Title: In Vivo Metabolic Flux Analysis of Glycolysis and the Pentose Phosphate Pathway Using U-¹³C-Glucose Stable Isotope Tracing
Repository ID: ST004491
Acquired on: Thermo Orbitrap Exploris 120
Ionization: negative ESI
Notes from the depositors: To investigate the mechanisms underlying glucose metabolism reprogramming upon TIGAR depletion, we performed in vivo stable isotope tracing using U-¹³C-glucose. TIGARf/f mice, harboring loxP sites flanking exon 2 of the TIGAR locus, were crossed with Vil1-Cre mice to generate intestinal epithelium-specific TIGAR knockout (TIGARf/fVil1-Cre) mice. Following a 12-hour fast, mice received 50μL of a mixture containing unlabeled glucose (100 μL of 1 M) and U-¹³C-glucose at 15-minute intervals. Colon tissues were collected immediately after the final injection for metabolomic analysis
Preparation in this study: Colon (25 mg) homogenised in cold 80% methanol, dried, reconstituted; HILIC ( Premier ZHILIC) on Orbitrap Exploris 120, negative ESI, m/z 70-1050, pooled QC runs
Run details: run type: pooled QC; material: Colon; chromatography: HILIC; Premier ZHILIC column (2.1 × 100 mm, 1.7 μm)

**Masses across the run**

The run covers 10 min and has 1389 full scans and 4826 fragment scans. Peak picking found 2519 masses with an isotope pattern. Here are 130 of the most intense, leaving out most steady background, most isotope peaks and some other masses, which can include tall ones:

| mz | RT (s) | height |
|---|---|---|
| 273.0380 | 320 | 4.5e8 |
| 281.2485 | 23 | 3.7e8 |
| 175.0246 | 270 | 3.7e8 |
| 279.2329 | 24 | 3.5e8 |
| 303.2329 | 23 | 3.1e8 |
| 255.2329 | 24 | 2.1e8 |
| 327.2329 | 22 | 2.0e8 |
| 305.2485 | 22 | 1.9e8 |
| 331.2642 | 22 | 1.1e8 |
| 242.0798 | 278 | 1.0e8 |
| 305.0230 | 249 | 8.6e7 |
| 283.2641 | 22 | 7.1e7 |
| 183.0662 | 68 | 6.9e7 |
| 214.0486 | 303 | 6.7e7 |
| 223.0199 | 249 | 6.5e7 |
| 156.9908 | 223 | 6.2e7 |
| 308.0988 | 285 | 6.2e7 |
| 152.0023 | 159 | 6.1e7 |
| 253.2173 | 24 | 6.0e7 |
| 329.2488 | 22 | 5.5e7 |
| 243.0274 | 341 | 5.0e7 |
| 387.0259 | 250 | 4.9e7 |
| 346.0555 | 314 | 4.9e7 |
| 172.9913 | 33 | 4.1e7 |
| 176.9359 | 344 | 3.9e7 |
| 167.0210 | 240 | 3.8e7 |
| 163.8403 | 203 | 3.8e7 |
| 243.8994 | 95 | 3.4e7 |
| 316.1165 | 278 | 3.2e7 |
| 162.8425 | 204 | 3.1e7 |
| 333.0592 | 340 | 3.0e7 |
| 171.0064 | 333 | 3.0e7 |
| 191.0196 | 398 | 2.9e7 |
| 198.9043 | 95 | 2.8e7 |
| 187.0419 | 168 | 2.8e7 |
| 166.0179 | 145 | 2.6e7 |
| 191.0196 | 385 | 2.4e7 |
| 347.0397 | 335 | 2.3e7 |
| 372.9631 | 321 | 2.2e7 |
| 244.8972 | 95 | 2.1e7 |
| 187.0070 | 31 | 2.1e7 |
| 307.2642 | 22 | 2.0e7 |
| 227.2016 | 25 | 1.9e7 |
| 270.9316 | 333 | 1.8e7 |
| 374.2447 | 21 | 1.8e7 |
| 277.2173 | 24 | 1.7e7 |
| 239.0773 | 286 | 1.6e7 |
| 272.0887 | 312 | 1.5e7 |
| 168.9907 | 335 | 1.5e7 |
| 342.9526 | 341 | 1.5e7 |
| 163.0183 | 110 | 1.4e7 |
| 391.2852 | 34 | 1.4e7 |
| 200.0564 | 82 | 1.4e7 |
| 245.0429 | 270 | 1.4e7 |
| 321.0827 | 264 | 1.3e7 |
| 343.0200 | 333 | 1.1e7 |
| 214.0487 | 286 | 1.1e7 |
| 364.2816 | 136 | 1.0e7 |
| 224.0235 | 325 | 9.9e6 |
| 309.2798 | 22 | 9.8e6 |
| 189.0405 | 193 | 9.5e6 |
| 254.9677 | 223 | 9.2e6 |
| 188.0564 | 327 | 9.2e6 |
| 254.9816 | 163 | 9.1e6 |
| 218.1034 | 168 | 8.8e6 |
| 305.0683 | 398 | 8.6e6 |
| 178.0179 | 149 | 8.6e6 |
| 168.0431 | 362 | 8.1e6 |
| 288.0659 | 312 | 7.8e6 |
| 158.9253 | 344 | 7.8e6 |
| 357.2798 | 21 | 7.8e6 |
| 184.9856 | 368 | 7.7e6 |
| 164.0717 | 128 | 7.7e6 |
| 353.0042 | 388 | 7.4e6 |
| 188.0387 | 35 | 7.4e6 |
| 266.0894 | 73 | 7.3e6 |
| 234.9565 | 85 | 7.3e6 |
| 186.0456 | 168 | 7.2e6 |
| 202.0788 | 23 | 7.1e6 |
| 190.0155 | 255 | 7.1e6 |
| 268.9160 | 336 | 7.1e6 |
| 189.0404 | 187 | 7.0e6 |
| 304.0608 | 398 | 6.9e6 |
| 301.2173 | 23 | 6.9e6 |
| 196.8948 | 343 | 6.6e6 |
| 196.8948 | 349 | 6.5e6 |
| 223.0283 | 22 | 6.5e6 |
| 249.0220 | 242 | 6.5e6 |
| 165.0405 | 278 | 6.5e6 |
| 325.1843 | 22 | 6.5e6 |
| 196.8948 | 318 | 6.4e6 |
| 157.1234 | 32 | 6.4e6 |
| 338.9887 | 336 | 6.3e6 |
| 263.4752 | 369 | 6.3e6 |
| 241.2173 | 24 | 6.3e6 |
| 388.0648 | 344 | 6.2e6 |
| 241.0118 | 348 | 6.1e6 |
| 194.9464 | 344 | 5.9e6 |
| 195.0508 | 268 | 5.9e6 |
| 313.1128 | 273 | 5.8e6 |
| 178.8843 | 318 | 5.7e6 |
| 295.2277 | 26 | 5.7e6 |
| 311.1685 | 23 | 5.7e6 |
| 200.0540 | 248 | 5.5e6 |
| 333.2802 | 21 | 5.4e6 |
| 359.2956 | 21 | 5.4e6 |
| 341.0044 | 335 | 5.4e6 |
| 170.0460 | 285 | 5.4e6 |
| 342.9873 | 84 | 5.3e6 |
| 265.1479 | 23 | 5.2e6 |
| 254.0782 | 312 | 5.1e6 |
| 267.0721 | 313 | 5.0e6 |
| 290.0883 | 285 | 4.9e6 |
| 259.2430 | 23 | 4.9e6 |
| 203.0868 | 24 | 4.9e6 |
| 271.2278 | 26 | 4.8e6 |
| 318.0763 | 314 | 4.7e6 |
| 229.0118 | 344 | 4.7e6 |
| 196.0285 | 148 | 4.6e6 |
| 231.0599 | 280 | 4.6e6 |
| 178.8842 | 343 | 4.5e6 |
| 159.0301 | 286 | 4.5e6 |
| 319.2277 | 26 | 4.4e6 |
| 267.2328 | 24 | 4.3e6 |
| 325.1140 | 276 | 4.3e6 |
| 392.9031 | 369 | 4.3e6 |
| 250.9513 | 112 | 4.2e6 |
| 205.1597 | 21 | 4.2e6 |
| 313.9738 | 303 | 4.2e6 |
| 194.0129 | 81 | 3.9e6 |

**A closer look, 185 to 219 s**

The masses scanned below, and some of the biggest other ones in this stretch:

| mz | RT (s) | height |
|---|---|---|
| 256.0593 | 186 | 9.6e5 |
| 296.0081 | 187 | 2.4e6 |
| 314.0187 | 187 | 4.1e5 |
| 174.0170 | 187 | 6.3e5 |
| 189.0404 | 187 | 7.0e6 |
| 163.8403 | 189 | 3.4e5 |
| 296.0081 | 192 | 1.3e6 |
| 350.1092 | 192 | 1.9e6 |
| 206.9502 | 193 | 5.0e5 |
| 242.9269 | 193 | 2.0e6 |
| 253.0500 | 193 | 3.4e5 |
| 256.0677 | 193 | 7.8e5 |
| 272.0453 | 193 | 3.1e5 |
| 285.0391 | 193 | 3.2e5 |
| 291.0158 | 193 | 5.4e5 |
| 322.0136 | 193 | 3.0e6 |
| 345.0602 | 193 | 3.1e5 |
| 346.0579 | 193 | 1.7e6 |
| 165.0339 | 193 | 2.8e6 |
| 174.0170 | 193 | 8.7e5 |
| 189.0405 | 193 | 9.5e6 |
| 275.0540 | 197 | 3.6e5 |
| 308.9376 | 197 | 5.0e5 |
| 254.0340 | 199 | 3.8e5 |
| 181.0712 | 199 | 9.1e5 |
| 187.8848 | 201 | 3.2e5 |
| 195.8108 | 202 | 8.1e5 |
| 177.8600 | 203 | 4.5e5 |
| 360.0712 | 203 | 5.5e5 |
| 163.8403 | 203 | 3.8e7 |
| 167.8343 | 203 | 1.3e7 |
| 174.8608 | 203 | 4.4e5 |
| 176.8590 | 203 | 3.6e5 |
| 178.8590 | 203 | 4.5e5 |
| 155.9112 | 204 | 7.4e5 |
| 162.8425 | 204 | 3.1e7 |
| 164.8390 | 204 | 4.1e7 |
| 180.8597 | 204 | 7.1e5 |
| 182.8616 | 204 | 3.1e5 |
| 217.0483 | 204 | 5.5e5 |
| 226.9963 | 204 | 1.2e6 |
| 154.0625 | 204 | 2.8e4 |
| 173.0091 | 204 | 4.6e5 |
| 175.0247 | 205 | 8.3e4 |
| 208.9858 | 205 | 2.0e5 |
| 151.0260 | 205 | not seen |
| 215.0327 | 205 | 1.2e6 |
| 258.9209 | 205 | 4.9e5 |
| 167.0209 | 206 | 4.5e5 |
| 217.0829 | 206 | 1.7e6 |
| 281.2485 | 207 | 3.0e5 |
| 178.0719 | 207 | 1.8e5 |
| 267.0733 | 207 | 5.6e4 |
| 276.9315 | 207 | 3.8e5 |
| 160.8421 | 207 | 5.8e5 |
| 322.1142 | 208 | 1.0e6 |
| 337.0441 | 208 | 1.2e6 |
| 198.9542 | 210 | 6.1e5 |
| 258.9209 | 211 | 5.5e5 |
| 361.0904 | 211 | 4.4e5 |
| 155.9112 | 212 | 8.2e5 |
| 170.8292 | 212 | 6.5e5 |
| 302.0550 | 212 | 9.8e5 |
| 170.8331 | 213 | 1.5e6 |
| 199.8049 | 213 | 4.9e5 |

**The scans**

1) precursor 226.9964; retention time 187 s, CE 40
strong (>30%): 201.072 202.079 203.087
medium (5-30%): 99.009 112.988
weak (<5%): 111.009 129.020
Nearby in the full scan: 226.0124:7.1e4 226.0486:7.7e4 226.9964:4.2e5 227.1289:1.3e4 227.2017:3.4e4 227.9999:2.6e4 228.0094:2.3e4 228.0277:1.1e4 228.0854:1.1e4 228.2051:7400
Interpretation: Tentative composition C6H8ClO7-. Another ion of the same compound would help confirm this. Some main peaks are unassigned, so the spectrum may be mixed.

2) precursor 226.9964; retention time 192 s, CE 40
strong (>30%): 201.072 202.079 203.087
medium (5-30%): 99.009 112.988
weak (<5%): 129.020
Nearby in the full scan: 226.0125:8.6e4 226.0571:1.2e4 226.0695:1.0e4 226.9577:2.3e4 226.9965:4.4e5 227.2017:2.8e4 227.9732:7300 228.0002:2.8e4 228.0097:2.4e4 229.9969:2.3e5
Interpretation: Tentative composition C6H8ClO7-. Another ion of the same compound would help confirm this. Some main peaks are unassigned, so the spectrum may be mixed.

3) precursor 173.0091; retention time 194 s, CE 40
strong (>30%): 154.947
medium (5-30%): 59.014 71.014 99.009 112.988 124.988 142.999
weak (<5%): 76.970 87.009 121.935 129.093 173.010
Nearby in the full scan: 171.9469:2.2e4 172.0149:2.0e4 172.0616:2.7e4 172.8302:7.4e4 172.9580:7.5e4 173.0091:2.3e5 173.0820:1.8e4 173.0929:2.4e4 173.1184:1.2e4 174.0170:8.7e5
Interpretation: Ion formula C6H5O6-; adduct and structure open.

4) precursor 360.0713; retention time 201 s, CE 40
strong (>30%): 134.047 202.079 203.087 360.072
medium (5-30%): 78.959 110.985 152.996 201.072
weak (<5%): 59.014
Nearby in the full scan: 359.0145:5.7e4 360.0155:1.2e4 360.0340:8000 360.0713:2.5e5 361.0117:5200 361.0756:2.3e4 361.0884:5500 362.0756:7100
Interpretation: [M-H]- of C11H16N5O7P; best candidate, uncertain: COP(=O)(O)OCC1OC(n2cnc3c(N)ncnc32)C(O)C1O. Confidence 0.57. Likely class: Purine nucleotides.
Structure candidates for C11H16N5O7P [M-H]-, most likely first:
  0.57 COP(=O)(O)OCC1OC(n2cnc3c(N)ncnc32)C(O)C1O
  0.43 something else
Fragment ions:
  78.959 O3P-
  110.985 CH4O4P-
  134.047 C5H4N5-
  152.996 C3H6O5P-
  360.072 C11H15N5O7P- (precursor)

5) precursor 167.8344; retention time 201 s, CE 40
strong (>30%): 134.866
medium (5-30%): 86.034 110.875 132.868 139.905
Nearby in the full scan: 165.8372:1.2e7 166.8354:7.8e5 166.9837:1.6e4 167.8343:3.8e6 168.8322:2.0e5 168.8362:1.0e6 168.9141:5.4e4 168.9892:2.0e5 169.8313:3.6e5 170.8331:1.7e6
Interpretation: Likely inorganic or metal-containing ion. Confidence 0.65.

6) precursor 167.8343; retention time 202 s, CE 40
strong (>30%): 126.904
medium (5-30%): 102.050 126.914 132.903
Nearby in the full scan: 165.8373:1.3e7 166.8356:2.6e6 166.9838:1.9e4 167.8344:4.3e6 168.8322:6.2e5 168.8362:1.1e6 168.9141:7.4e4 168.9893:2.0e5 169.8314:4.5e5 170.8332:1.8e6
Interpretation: Likely inorganic or metal-containing ion. Confidence 0.65.

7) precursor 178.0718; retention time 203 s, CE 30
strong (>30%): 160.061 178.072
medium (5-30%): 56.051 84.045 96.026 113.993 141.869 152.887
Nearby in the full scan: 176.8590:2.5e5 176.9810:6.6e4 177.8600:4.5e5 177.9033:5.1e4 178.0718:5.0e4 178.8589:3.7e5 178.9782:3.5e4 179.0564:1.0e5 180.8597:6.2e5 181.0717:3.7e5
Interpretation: Ion C6H12NO5-, likely [M-H]- of C6H13NO5; structure open. This scan alone may not settle the call. Confidence 0.77. The spectrum may be mixed.
Structure candidates for C6H13NO5 [M-H]-, most likely first:
  0.07 Kanosamine, NC(C(O)C=O)C(O)C(O)CO
  0.04 Glucosamine, NC1C(O)OC(CO)C(O)C1O
  0.89 something else
Fragment ions:
  56.051 C3H6N-
  84.045 C4H6NO- loss of C2H6O4
  160.061 C6H10NO4- loss of H2O
  178.072 C6H12NO5- (precursor)

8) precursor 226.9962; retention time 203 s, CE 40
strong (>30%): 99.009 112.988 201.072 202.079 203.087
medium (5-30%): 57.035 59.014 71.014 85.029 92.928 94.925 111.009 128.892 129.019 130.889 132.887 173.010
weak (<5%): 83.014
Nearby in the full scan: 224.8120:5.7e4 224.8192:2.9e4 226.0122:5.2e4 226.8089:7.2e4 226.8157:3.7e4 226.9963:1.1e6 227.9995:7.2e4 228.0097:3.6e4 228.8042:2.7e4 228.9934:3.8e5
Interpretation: Ion formula C6H8ClO7-; adduct and structure open. Another ion of the same compound would help confirm this. Some main peaks are unassigned, so the spectrum may be mixed.

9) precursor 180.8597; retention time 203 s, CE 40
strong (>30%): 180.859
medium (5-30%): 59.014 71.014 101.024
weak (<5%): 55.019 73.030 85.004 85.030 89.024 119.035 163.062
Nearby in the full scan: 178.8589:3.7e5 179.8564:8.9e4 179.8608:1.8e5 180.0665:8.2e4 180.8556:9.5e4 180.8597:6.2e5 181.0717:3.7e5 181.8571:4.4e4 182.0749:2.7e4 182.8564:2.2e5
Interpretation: No formula scored well. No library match.

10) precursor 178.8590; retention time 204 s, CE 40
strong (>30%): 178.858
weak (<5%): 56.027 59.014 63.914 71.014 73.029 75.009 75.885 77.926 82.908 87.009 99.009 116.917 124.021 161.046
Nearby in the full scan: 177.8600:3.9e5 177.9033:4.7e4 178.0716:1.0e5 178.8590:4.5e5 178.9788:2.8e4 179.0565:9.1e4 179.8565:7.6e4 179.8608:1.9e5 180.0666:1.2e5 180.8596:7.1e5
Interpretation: No formula scored well. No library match.

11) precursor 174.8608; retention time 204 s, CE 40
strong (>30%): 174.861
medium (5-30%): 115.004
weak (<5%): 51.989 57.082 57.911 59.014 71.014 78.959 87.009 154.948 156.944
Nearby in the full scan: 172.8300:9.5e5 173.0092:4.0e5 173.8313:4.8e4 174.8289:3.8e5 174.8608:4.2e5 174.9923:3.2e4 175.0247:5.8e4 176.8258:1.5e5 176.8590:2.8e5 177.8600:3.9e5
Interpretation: No formula scored well. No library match. The spectrum may be mixed.

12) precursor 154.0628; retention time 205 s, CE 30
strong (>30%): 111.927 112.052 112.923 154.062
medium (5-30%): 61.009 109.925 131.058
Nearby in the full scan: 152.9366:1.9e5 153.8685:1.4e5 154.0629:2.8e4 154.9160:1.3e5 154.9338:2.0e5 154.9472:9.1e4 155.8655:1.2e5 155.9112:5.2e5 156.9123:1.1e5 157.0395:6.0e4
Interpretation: Tentative composition C6H8N3O2-. This scan alone may not settle the call. The spectrum may be mixed.

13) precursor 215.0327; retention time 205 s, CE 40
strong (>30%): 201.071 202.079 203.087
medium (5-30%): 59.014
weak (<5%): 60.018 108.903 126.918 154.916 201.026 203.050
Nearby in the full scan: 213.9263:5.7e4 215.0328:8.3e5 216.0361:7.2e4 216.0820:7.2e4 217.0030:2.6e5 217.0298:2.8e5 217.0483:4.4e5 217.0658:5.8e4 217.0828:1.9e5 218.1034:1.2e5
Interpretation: Tentative composition C6H12ClO6-. Another ion of the same compound would help confirm this. Some main peaks are unassigned, so the spectrum may be mixed.

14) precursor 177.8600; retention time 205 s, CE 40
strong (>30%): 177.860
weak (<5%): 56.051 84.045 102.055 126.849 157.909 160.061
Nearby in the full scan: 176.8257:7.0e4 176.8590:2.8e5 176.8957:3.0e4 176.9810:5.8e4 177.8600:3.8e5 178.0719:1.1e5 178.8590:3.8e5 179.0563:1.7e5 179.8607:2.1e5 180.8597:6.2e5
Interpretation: No formula scored well. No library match.

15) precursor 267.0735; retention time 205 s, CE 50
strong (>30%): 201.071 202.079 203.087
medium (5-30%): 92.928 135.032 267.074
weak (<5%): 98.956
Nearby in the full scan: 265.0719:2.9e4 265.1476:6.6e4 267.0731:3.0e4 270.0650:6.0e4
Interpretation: Precursor loses C5H8O4 to 135.032. Low-mass fragments fit 135.032 C5H3N4O-. No formula scored well. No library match.

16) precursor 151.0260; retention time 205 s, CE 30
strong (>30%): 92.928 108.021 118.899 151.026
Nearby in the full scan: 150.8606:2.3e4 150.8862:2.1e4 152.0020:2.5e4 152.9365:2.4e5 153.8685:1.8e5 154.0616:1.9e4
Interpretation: Ion formula C5H3N4O2-; adduct and structure open.

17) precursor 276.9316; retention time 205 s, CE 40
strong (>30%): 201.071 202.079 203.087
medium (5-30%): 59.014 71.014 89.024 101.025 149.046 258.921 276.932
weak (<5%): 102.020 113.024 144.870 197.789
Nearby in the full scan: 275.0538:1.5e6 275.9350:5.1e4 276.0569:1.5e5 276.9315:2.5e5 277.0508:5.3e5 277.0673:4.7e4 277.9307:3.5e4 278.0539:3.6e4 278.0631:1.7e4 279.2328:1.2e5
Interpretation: Low-mass fragments fit 71.014 C3H3O2-, 59.014 C2H3O2-. No formula scored well. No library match. The spectrum may be mixed.

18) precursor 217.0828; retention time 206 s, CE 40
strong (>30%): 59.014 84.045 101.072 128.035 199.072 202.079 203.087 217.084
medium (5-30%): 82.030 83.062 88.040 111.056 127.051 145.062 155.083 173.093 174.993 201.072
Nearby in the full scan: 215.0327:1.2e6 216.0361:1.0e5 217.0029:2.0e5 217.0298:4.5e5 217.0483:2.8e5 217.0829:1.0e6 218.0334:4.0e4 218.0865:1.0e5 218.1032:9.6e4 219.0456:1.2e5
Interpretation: [M-H]- of C8H14N2O5; best candidate, uncertain: N-lactoylglutamine, CC(O)C(=O)NC(CCC(N)=O)C(=O)O. Confidence 0.65. Likely class: Carboxylic acids and derivatives.
Structure candidates for C8H14N2O5 [M-H]-, most likely first:
  0.65 N-lactoylglutamine, CC(O)C(=O)NC(CCC(N)=O)C(=O)O
  0.04 Alanine glutamate, CC(N)C(=O)NC(CCC(=O)O)C(=O)O
  0.31 something else
Fragment ions:
  59.014 C2H3O2-
  82.030 C4H4NO-
  83.062 C4H7N2-
  84.045 C4H6NO-
  88.040 C3H6NO2-
  101.072 C4H9N2O-
  111.056 C5H7N2O-
  127.051 C5H7N2O2- loss of C3H6O3
  128.035 C5H6NO3- loss of C3H7NO2
  145.062 C5H9N2O3- loss of C3H4O2
  155.083 C7H11N2O2- loss of CH2O3
  173.093 C7H13N2O3- loss of CO2
  199.072 C8H11N2O4- loss of H2O
  217.084 C8H13N2O5- (precursor)

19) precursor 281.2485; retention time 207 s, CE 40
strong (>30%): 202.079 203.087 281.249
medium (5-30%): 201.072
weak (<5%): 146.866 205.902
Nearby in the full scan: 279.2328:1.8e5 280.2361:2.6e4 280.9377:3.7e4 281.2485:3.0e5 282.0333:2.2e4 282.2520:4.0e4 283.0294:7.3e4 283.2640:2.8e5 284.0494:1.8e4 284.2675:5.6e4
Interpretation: Ion formula C18H33O2-; adduct and structure open. Some main peaks are unassigned, so the spectrum may be mixed.

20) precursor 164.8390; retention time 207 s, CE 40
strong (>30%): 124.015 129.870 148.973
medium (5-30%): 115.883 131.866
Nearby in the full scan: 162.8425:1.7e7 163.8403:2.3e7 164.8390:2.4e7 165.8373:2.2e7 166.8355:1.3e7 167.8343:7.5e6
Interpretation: Likely inorganic or metal-containing ion. Confidence 0.65.

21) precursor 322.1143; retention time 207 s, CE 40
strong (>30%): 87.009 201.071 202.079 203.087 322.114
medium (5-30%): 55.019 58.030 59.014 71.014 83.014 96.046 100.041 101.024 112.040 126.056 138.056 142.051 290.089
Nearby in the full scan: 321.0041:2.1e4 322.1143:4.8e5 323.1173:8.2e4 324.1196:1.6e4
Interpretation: Ion C12H20NO9-, likely [M-H]- of C12H21NO9; structure open. Confidence 0.92. Likely class: Organooxygen compounds.
Structure candidates for C12H21NO9 [M-H]-, most likely first:
  0.23 COC1(C(=O)O)CC(O)C(NC(C)=O)C(C(O)C(O)CO)O1
  0.06 COC(=O)C1(O)CC(O)C(NC(C)=O)C(C(O)C(O)CO)O1
  0.04 COC(CO)C(O)C1OC(O)(C(=O)O)CC(O)C1NC(C)=O
  0.04 COC(C(O)CO)C1OC(O)(C(=O)O)CC(O)C1NC(C)=O
  0.63 something else
Fragment ions:
  55.019 C3H3O-
  58.030 C2H4NO-
  59.014 C2H3O2-
  71.014 C3H3O2-
  83.014 C4H3O2-
  87.009 C3H3O3-
  96.046 C5H6NO-
  100.041 C4H6NO2-
  101.024 C4H5O3-
  112.040 C5H6NO2-
  126.056 C6H8NO2-
  138.056 C7H8NO2-
  142.051 C6H8NO3-
  290.089 C11H16NO8- loss of CH4O
  322.114 C12H20NO9- (precursor)

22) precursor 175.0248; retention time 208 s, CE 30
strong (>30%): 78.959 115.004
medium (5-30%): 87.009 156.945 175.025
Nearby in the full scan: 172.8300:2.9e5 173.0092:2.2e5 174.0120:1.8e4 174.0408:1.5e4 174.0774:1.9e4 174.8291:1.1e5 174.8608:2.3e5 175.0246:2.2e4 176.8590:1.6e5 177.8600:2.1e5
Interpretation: Ion formula C6H7O6-; adduct and structure open. The spectrum may be mixed.

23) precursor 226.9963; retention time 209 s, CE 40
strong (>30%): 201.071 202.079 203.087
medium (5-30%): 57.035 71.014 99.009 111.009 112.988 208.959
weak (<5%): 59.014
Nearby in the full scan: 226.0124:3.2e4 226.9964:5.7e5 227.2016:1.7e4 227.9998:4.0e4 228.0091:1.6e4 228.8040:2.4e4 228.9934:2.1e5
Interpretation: Ion formula C6H8ClO7-; adduct and structure open. Another ion of the same compound would help confirm this. Some main peaks are unassigned, so the spectrum may be mixed.

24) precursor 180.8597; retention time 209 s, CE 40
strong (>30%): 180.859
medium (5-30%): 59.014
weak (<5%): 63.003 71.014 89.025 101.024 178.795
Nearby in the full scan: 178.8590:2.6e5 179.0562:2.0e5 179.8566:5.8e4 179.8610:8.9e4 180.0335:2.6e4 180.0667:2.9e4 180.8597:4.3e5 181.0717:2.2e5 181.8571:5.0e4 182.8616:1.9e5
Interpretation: No formula scored well. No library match.

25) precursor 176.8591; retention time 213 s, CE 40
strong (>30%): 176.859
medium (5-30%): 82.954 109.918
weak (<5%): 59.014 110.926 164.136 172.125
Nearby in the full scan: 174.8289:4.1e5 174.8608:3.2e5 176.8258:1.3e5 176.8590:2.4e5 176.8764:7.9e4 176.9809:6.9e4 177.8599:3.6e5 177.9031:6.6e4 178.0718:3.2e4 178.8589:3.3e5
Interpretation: Likely inorganic or metal-containing ion. Confidence 0.65. The spectrum may be mixed.

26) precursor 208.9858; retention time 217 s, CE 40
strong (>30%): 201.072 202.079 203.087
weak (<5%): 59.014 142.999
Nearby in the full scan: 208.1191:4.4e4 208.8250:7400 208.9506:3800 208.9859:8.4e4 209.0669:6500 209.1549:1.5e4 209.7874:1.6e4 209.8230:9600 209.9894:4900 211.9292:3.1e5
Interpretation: Ion formula C6H6ClO6-; adduct and structure open. Another ion of the same compound would help confirm this. Some main peaks are unassigned, so the spectrum may be mixed.

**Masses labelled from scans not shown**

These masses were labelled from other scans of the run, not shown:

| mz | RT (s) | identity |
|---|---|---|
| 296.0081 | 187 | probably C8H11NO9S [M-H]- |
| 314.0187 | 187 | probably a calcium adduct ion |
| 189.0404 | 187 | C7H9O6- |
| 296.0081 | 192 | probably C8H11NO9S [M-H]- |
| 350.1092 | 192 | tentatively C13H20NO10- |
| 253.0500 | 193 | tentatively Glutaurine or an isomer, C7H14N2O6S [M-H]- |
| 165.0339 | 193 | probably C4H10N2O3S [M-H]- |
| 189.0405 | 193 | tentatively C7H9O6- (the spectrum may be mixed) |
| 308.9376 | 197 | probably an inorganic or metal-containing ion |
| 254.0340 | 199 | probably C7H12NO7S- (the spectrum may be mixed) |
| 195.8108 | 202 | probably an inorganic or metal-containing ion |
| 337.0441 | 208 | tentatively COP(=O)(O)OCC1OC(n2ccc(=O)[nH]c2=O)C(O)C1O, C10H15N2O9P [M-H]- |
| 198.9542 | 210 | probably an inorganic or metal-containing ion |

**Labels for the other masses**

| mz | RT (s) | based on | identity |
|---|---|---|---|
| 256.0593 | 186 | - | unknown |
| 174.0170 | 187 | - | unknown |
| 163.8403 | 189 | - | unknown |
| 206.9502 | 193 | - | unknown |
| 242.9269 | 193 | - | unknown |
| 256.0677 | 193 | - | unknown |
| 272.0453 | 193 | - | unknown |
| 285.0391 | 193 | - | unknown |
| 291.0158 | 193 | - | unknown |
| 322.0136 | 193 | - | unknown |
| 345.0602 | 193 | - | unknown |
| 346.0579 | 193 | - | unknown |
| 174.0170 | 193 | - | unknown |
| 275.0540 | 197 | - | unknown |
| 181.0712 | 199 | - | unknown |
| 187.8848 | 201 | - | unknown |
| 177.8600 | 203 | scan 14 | unknown |
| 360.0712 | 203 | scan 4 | tentatively COP(=O)(O)OCC1OC(n2cnc3c(N)ncnc32)C(O)C1O, C11H16N5O7P [M-H]- |
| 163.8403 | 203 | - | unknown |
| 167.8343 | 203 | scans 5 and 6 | probably an inorganic or metal-containing ion |
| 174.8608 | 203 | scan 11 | unknown |
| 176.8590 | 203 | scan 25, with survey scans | probably an isotope peak of 174.8608 |
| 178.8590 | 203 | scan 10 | unknown |
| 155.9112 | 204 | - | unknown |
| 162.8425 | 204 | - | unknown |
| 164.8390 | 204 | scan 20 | probably an inorganic or metal-containing ion |
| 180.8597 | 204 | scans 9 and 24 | unknown |
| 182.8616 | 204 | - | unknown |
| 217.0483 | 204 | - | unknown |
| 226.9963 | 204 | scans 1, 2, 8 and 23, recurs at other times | tentatively C6H8ClO7- (the spectrum may be mixed) (perhaps background, or a peak's tail) |
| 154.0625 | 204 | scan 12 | tentatively C6H8N3O2- (the spectrum may be mixed) |
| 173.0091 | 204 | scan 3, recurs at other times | probably C6H5O6- (perhaps background, or a peak's tail) |
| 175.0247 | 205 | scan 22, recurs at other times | probably C6H7O6- (the spectrum may be mixed) (perhaps background, or a peak's tail) |
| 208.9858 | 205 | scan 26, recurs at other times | probably C6H6ClO6- (the spectrum may be mixed) (perhaps background, or a peak's tail) |
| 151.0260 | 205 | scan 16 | probably C5H3N4O2- (not in the survey scan, so doubtful) |
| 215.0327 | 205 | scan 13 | tentatively C6H12ClO6- (the spectrum may be mixed) |
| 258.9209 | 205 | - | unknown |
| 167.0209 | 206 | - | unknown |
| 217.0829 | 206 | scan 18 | tentatively N-lactoylglutamine, C8H14N2O5 [M-H]- |
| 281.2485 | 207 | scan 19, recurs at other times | probably C18H33O2- (the spectrum may be mixed) (perhaps background, or a peak's tail) |
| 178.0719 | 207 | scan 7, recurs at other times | probably C6H13NO5 [M-H]- (the spectrum may be mixed) (perhaps background, or a peak's tail) |
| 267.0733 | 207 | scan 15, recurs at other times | unknown (perhaps background, or a peak's tail) |
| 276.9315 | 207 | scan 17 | unknown |
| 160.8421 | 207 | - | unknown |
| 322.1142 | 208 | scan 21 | probably C12H21NO9 [M-H]- |
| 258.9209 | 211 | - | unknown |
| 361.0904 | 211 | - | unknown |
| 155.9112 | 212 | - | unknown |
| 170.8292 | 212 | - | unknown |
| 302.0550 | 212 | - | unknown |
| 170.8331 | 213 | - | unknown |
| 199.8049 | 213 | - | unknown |